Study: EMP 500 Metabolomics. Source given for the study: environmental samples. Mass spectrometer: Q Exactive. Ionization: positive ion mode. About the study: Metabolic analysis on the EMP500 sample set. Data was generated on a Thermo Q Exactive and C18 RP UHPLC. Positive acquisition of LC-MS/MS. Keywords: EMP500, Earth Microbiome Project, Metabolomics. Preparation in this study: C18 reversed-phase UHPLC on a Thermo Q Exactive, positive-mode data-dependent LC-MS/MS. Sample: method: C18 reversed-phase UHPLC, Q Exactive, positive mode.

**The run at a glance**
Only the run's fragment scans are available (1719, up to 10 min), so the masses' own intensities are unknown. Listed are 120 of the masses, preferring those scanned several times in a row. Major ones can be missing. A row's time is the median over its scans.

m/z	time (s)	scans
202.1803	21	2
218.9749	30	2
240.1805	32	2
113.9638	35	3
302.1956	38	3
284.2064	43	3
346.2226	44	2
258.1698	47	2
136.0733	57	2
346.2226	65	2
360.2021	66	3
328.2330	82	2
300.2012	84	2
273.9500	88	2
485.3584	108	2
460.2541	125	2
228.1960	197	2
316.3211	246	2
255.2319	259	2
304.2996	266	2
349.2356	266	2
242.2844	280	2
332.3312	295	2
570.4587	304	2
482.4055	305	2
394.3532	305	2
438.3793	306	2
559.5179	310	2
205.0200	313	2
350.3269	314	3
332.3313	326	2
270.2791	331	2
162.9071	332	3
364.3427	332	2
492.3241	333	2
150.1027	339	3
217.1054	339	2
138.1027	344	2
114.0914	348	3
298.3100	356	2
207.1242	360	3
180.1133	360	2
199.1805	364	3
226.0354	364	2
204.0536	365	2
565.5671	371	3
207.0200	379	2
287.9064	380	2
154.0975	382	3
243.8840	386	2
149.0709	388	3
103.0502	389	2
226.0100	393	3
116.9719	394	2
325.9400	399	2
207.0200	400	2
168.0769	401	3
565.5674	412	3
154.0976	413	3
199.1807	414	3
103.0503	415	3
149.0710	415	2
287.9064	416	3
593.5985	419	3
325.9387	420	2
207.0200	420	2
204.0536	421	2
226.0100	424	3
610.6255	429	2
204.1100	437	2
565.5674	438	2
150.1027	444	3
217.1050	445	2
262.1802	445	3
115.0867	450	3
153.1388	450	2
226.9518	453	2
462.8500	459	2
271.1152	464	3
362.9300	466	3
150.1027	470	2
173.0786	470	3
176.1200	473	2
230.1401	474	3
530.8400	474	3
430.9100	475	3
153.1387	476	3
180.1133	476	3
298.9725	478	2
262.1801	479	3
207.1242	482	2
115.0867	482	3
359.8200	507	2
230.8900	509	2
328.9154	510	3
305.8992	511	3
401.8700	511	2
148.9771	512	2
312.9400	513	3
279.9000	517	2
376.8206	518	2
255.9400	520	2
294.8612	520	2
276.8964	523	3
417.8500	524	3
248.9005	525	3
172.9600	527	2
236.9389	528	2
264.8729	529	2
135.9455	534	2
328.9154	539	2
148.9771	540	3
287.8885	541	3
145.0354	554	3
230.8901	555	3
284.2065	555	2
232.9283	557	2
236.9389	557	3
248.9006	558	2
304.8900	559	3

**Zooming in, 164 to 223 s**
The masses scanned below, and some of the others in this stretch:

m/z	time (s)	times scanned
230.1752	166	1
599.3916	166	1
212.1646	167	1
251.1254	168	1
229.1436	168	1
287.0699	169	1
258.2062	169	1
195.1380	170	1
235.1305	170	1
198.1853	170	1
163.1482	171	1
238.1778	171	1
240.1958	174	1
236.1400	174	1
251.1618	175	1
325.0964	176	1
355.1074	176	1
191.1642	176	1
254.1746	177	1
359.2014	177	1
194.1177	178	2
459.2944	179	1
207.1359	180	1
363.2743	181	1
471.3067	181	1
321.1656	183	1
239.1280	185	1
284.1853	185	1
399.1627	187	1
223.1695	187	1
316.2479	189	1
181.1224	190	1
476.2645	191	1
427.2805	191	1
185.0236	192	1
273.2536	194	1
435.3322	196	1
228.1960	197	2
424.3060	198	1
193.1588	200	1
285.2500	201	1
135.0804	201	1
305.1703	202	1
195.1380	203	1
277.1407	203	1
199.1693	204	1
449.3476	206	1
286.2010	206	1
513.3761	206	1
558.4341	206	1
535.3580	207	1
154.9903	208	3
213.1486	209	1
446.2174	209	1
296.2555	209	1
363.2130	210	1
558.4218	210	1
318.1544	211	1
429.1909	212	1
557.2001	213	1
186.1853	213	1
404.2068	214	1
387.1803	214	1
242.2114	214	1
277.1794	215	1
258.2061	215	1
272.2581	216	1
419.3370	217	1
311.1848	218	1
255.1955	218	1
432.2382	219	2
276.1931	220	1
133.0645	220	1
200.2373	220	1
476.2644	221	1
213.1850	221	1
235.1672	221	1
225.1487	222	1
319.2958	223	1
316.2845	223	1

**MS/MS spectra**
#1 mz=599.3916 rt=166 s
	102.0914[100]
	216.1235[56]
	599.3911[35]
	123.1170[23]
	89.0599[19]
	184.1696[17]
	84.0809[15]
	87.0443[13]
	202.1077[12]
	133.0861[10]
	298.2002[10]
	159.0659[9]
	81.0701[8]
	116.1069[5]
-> Fragments with one fitting formula: 133.0861 C6H13O3+, 123.1170 C9H15+, 102.0914 C5H12NO+, 89.0599 C4H9O2+, 87.0443 C4H7O2+, 84.0809 C5H10N+, 81.0701 C6H9+. Candidate ion formulas, none certain: C31H55N2O9+ 0.22. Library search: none.

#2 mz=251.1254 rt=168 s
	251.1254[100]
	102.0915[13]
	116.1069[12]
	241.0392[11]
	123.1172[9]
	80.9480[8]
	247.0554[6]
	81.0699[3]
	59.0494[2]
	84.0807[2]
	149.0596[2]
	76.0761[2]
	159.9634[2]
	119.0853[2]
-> Fragments with one fitting formula: 123.1172 C9H15+, 102.0915 C5H12NO+, 84.0807 C5H10N+, 81.0699 C6H9+, 76.0761 C3H10NO+, 59.0494 C3H7O+. No formula scored well. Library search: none.

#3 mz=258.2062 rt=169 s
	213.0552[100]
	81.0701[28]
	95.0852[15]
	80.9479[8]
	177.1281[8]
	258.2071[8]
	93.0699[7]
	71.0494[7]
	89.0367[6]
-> Ion formula probably C14H28NO3+. Much of the strong signal is not assigned to this ion.

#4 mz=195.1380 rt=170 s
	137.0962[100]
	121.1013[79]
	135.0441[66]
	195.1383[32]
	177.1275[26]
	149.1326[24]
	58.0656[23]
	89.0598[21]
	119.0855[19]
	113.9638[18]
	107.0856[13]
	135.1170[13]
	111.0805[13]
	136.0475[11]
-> Ion C12H19O2+, likely [M+H]+ of C12H18O2; structure open. (p = 0.76).
Peak formulas, by exact mass:
  107.0856: C8H11+
  111.0805: C7H11O+
  119.0855: C9H11+
  121.1013: C9H13+
  135.1170: C10H15+
  137.0962: C9H13O+
  149.1326: C11H17+
  177.1275: C12H17O+
  195.1383: C12H19O2+ precursor

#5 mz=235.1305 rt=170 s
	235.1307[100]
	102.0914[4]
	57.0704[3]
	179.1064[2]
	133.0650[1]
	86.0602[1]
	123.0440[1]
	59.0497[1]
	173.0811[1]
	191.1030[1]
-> Ion formula probably C12H20NaO3+. This spectrum alone may not be enough to confirm it. (p = 0.51).
Peak formulas, by exact mass:
  57.0704: C4H9+
  59.0497: C3H7O+
  123.0440: C7H7O2+
  133.0650: C9H9O+
  179.1064: C11H15O2+
  235.1307: C12H20NaO3+ precursor
Structure candidates for C12H20O3 [M+Na]+, most likely first:
  Dihydrojasmonic Acid, CCCCCC1C(=O)CCC1CC(=O)O, p=13%
  other, p=87%

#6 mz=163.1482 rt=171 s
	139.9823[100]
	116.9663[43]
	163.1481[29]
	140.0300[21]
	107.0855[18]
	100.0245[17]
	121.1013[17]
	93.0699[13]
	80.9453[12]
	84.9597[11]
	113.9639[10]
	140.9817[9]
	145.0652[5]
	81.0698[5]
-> Composition C12H19+; not identified further. A better scan would help confirm this. Much of the strong signal is not assigned to this ion.

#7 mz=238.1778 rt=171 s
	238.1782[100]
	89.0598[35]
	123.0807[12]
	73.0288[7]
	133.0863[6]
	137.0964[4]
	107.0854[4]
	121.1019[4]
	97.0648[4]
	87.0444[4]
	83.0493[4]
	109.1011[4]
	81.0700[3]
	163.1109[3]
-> Fragments with one fitting formula: 133.0863 C6H13O3+, 89.0598 C4H9O2+, 87.0444 C4H7O2+, 73.0288 C3H5O2+. No formula scored well. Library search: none.

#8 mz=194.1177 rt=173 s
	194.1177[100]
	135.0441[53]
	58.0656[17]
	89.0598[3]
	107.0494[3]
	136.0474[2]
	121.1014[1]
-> Ion C11H16NO2+, likely [M]+ of C11H16NO2; structure open. (p = 0.88).
Peak formulas, by exact mass:
  58.0656: C3H8N+
  107.0494: C7H7O+
  135.0441: C8H7O2+
  194.1177: C11H16NO2+ precursor
Structure candidates for C11H16NO2 [M]+, most likely first:
  (4-carboxyphenyl)methyl-trimethylazanium, C[N+](C)(C)Cc1ccc(C(=O)O)cc1, p=57%
  (3-carboxyphenyl)methyl-trimethylazanium, C[N+](C)(C)Cc1cccc(C(=O)O)c1, p=6%
  other, p=37%

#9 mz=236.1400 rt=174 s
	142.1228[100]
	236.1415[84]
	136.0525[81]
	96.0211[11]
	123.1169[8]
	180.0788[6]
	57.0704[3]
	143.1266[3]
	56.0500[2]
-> Ion formula probably C11H23ClNO2+. A better scan would help confirm this. (p = 0.51).
Peak formulas, by exact mass:
  96.0211: C2H7ClNO+
  123.1169: C9H15+
  136.0525: C5H11ClNO+
  142.1228: C8H16NO+
  180.0788: C7H15ClNO2+
  236.1415: C11H23ClNO2+ precursor

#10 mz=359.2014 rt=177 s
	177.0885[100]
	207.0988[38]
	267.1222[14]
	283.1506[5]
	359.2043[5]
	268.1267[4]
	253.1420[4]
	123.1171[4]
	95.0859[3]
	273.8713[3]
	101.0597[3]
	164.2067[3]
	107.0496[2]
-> Composition C14H27N6O5+; not identified further. (p = 0.97).
Peak formulas, by exact mass:
  177.0885: C7H9N6+
  207.0988: C7H15N2O5+
  253.1420: C10H17N6O2+
  267.1222: C12H17N3O4+•
  283.1506: C11H19N6O3+
  359.2043: C14H27N6O5+ precursor

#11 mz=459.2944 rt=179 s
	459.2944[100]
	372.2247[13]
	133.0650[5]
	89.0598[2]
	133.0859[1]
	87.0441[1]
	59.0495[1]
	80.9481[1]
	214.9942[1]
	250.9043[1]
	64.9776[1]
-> Ion C23H40N4NaO4+, likely [M+Na]+ of C23H40N4O4; structure open. (p = 0.78).
Peak formulas, by exact mass:
  59.0495: C3H7O+
  87.0441: C4H7O2+
  133.0650: C9H9O+
  372.2247: C19H31N3NaO3+
  459.2944: C23H40N4NaO4+ precursor
Structure candidates for C23H40N4O4 [M+Na]+, most likely first:
  CC1=CC(CNC(=O)N2CCOCC2)C(C(C)C)CC1CC(=O)N1CC[N+](C)([O-])CC1 (in silico), p=17%
  CCC(C)(C)C1CCC2(CC1)NC(=O)N(CC(=O)NCC(C)(C)N1CCOCC1)C2=O, p=3%
  other, p=80%

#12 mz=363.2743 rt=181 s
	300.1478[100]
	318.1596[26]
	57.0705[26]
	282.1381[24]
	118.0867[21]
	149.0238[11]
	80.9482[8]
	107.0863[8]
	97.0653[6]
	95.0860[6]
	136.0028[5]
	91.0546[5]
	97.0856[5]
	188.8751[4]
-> Composition C19H39O6+; not identified further. A better scan would help confirm this. Much of the strong signal is not assigned to this ion.

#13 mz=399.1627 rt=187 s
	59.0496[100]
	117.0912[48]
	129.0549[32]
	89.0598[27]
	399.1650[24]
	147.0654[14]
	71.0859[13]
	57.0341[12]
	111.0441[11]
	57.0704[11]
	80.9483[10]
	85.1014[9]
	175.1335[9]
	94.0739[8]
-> Ion C17H28NaO9+, likely [M+Na]+ of C17H28O9; structure open. A better scan would help confirm this. (p = 0.90).
Peak formulas, by exact mass:
  57.0341: C3H5O+
  57.0704: C4H9+
  59.0496: C3H7O+
  71.0859: C5H11+
  85.1014: C6H13+
  89.0598: C4H9O2+
  111.0441: C6H7O2+
  117.0912: C6H13O2+
  129.0549: C6H9O3+
  147.0654: C6H11O4+
  175.1335: C9H19O3+
  399.1650: C17H28NaO9+ precursor
Structure candidates for C17H28O9 [M+Na]+, most likely first:
  COC(=O)CC(C)OC(=O)CC(C)OC(=O)CC(C)OC(=O)CC(C)O (in silico), p=18%
  other, p=82%

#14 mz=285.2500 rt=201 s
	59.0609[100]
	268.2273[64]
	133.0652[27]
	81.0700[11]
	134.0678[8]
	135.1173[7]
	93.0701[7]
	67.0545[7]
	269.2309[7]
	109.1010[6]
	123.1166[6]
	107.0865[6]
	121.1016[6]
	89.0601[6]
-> Fragments with one fitting formula: 81.0700 C6H9+, 67.0545 C5H7+, 59.0609 C2H7N2+. No formula scored well. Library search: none.

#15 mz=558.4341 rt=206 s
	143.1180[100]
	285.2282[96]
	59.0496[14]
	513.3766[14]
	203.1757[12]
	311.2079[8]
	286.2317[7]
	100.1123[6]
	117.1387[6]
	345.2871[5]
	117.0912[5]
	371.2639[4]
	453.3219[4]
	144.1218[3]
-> Precursor loses C2H7N to 513.3766. Fragments with one fitting formula: 143.1180 C7H15N2O+, 117.1387 C6H17N2+, 117.0912 C6H13O2+, 100.1123 C6H14N+, 59.0496 C3H7O+. No formula scored well. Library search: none.

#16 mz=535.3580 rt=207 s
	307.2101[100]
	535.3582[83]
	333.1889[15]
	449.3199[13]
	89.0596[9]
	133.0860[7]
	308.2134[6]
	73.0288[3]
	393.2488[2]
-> Ion C25H48N6NaO5+, likely [M+Na]+ of C25H48N6O5; structure open. (p = 0.73).
Peak formulas, by exact mass:
  449.3199: C21H42N6NaO3+
  535.3582: C25H48N6NaO5+ precursor
Structure candidates for C25H48N6O5 [M+Na]+, most likely first:
  CC(C)OC(=O)NCCCCCCNC(=O)NCCCCCCNC(=O)NCCCCCCN=C=O (in silico), p=14%
  other, p=86%

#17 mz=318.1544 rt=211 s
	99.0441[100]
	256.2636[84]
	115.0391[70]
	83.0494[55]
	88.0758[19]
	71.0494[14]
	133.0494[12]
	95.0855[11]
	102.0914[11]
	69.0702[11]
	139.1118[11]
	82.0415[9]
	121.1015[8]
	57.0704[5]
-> Ion formula probably C14H24NO7+. (p = 0.65).
Peak formulas, by exact mass:
  57.0704: C4H9+
  69.0702: C5H9+
  71.0494: C4H7O+
  83.0494: C5H7O+
  95.0855: C7H11+
  99.0441: C5H7O2+
  115.0391: C5H7O3+
  121.1015: C9H13+
  133.0494: C5H9O4+
  139.1118: C9H15O+

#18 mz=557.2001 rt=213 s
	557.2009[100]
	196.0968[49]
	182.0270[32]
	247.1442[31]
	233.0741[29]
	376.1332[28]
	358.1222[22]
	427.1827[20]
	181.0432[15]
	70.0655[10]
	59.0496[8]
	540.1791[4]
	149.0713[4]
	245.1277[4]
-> Fragments with one fitting formula: 70.0655 C4H8N+, 59.0496 C3H7O+. No formula scored well. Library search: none.

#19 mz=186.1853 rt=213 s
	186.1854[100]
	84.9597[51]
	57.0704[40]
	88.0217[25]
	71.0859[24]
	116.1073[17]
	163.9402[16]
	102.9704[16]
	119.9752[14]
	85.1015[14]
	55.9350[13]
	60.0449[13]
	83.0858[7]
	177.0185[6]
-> Ion C11H24NO+, likely [M+H]+ of C11H23NO; structure open.

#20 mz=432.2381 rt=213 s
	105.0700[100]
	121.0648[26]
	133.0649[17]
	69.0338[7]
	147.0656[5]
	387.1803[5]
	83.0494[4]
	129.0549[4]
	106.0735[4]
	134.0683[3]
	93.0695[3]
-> Ion C24H34NO6+, likely [M+NH4]+ of C24H30O6; structure open. (p = 0.85).
Peak formulas, by exact mass:
  69.0338: C4H5O+
  83.0494: C5H7O+
  105.0700: C8H9+
  121.0648: C8H9O+
  133.0649: C9H9O+
  147.0656: C6H11O4+
  387.1803: C22H27O6+
Structure candidates for C24H30O6 [M+NH4]+, most likely first:
  Dimethyldibenzylidene sorbitol, Cc1ccc(C2OC3COC(c4ccc(C)c(C)c4)OC3C(C(O)CO)O2)cc1C, p=10%
  Cc1ccc(C2OC3COC(c4ccc(C(C)C)cc4)OC3C(C(O)CO)O2)cc1 (in silico), p=8%
  Cc1ccc(C2OC3COC(c4ccc(C)cc4C)OC3C(C(O)CO)O2)c(C)c1, p=5%
  CCc1ccc(C2OC3COC(c4ccc(CC)cc4)OC3C(C(O)CO)O2)cc1, p=4%
  other, p=73%

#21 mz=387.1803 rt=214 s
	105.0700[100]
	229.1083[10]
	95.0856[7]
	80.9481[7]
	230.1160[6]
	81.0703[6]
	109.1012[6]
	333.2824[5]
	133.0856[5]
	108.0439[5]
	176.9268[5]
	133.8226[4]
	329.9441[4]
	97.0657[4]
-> Ion C22H27O6+, likely [M+H]+ of C22H26O6; structure open. A better scan would help confirm this. (p = 0.82).
Peak formulas, by exact mass:
  81.0703: C6H9+
  95.0856: C7H11+
  97.0657: C6H9O+
  105.0700: C8H9+
  109.1012: C8H13+
  229.1083: C11H17O5+
Structure candidates for C22H26O6 [M+H]+, most likely first:
  Cc1ccc(C2OC3COC(c4ccc(C)cc4)OC3C(C(O)CO)O2)cc1, p=36%
  CC1(c2ccccc2)OC2COC(C)(c3ccccc3)OC2C(C(O)CO)O1, p=5%
  Cc1ccc(COC2OC3COC(c4ccc(C)cc4)OC3C(O)C2O)cc1, p=5%
  Cc1ccc(C2OCC(C3OC(c4ccc(C)cc4)OC3C(O)CO)O2)cc1, p=4%
  Tofogliflozin, CCc1ccc(Cc2ccc3c(c2)C2(OC3)OC(CO)C(O)C(O)C2O)cc1, p=3%
  other, p=47%

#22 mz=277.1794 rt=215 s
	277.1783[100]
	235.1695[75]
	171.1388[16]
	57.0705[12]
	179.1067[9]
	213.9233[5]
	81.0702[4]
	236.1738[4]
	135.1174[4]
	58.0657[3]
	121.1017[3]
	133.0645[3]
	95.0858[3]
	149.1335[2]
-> Precursor loses C2H2O to 235.1695. Candidate ion formulas, none certain: C17H25O3+ 0.69. If C17H25O3+: fragment formulas: 235.1695 C15H23O2+, 179.1067 C11H15O2+, 171.1388 C10H19O2+, 135.1174 C10H15+, 121.1017 C9H13+, 81.0702 C6H9+, 57.0705 C4H9+. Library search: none.

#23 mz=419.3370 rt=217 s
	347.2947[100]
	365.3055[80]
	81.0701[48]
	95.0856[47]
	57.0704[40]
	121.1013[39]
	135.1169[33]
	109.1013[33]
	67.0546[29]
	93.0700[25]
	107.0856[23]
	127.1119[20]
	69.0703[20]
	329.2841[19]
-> Ion formula probably C23H47O6+. Another ion of the same compound would help confirm this. (p = 0.75).
Peak formulas, by exact mass:
  57.0704: C4H9+
  67.0546: C5H7+
  69.0703: C5H9+
  81.0701: C6H9+
  93.0700: C7H9+
  95.0856: C7H11+
  107.0856: C8H11+
  109.1013: C8H13+
  121.1013: C9H13+
  127.1119: C8H15O+
  135.1169: C10H15+
  329.2841: C23H37O+
  347.2947: C23H39O2+
  365.3055: C23H41O3+

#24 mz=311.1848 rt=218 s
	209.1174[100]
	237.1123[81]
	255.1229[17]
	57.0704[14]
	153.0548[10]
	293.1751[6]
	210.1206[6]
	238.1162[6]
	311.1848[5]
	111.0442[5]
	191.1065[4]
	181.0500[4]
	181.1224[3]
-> Ion C17H27O5+, likely [M+H]+ of C17H26O5; structure open. (p = 0.83).
Peak formulas, by exact mass:
  57.0704: C4H9+
  111.0442: C6H7O2+
  153.0548: C8H9O3+
  209.1174: C12H17O3+
  237.1123: C13H17O4+
  255.1229: C13H19O5+
  293.1751: C17H25O4+
  311.1848: C17H27O5+ precursor

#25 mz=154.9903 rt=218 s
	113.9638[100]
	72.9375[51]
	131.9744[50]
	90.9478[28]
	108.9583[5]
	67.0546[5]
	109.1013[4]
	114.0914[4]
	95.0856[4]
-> Reads as inorganic or metal-containing ion. (p = 0.80)

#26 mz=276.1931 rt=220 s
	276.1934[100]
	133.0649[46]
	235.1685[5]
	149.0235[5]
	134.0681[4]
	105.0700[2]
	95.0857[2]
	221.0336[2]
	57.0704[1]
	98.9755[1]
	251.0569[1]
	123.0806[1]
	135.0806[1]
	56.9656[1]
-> Ion formula probably C15H27NNaO2+. Another ion of the same compound would help confirm this. (p = 0.65).
Peak formulas, by exact mass:
  105.0700: C8H9+
  133.0649: C9H9O+
  235.1685: C15H23O2+
  276.1934: C15H27NNaO2+ precursor

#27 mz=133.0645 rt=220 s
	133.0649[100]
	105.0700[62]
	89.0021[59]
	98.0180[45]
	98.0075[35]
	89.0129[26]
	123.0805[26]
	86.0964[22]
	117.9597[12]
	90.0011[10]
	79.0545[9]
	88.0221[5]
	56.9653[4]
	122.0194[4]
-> Precursor loses CO to 105.0700. Fragments with one fitting formula: 105.0700 C8H9+, 86.0964 C5H12N+, 79.0545 C6H7+. No formula scored well. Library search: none.

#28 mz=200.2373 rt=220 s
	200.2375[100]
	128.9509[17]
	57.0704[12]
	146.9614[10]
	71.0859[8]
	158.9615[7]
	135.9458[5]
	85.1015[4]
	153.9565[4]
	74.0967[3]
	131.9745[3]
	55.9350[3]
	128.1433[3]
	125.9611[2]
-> Composition C13H30N+; not identified further.

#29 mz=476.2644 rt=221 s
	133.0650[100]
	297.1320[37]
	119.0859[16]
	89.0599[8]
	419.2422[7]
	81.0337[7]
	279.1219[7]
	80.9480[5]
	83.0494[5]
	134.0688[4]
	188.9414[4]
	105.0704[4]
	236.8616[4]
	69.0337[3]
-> Ion formula probably C26H38NO7+. (p = 0.52).
Peak formulas, by exact mass:
  81.0337: C5H5O+
  83.0494: C5H7O+
  119.0859: C9H11+
  133.0650: C9H9O+
  279.1219: C15H19O5+
  419.2422: C24H35O6+

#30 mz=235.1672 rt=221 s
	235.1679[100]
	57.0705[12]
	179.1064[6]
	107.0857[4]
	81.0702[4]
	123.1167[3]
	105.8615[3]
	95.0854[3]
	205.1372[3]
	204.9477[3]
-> Ion formula probably C13H24NaO2+. (p = 0.52).
Peak formulas, by exact mass:
  57.0705: C4H9+
  81.0702: C6H9+
  95.0854: C7H11+
  107.0857: C8H11+
  123.1167: C9H15+
  235.1679: C13H24NaO2+ precursor

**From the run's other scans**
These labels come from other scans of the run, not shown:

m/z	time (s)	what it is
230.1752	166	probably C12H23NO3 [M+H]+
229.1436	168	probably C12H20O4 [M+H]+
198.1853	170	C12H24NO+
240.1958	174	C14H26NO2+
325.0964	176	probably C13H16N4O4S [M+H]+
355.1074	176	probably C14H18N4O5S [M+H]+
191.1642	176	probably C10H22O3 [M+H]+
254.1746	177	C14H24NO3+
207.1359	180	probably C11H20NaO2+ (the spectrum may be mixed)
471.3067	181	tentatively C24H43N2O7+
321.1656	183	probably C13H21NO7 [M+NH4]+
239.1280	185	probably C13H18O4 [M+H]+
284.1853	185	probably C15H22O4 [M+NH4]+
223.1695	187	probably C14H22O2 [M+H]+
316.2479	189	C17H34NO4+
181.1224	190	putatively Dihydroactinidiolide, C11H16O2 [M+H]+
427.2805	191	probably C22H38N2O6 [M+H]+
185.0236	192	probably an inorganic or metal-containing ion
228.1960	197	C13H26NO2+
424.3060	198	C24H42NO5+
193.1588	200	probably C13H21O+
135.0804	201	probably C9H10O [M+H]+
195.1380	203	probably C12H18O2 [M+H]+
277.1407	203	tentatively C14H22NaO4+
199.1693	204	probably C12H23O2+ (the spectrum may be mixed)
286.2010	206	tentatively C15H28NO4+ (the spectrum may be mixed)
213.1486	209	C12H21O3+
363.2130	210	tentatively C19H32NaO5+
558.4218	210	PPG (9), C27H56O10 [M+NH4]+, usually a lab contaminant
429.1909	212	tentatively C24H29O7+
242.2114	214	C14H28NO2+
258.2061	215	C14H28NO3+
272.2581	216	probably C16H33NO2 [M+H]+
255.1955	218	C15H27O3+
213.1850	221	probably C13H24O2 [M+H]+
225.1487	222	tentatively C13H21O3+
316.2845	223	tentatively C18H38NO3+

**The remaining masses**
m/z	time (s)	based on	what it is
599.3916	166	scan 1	unknown
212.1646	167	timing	probably [M+NH4]+ of the molecule that gives 195.1380 (C12H18O2)
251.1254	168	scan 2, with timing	probably [M+Na]+ of the molecule that gives 229.1436 (C12H20O4)
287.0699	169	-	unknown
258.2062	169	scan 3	tentatively C14H28NO3+ (the spectrum may be mixed)
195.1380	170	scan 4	probably C12H18O2 [M+H]+
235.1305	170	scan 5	tentatively C12H20NaO3+
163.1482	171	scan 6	probably C12H19+ (the spectrum may be mixed)
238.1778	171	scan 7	unknown
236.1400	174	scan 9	tentatively C11H23ClNO2+
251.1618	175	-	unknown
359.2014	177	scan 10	C14H27N6O5+
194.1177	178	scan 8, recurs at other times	probably C11H16NO2 [M]+ (perhaps background, or a peak's tail)
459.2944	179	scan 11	probably C23H40N4O4 [M+Na]+
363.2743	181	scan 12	probably C19H39O6+ (the spectrum may be mixed)
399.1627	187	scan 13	probably C17H28O9 [M+Na]+
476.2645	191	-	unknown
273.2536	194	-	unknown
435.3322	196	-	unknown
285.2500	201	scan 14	unknown
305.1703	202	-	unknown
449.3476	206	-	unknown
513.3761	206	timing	probably [M+H]+ of the molecule that gives 535.3580 (C25H48N6O5)
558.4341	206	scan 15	unknown
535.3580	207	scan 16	probably C25H48N6O5 [M+Na]+
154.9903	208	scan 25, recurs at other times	probably an inorganic or metal-containing ion (perhaps background, or a peak's tail)
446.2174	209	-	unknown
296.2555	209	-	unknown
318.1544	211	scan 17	tentatively C14H24NO7+
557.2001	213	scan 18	unknown
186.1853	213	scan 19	probably C11H23NO [M+H]+
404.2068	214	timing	probably [M+NH4]+ of the molecule that gives 387.1803 (C22H26O6)
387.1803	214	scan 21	probably C22H26O6 [M+H]+
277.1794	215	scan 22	unknown
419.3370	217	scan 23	tentatively C23H47O6+
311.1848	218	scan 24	probably C17H26O5 [M+H]+
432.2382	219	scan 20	probably C24H30O6 [M+NH4]+
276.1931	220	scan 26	tentatively C15H27NNaO2+
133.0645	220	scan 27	unknown
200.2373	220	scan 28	probably C13H30N+
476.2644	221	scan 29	tentatively C26H38NO7+
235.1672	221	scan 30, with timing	probably [M+Na]+ of the molecule that gives 213.1850 (C13H24O2)
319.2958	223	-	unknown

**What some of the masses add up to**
- At 168 s, 2 masses probably come from one molecule, C12H20O4: 229.1436 [M+H]+ and 251.1254 [M+Na]+.
- At 170 s, 2 masses probably come from one molecule, C12H18O2: 195.1380 [M+H]+ and 212.1646 [M+NH4]+.
- At 207 s, 2 masses probably come from one molecule, C25H48N6O5: 535.3580 [M+Na]+ and 513.3761 [M+H]+.
- At 214 s, 2 masses probably come from one molecule, C22H26O6: 387.1803 [M+H]+ and 404.2068 [M+NH4]+.
- At 221 s, 2 masses probably come from one molecule, C13H24O2: 213.1850 [M+H]+ and 235.1672 [M+Na]+.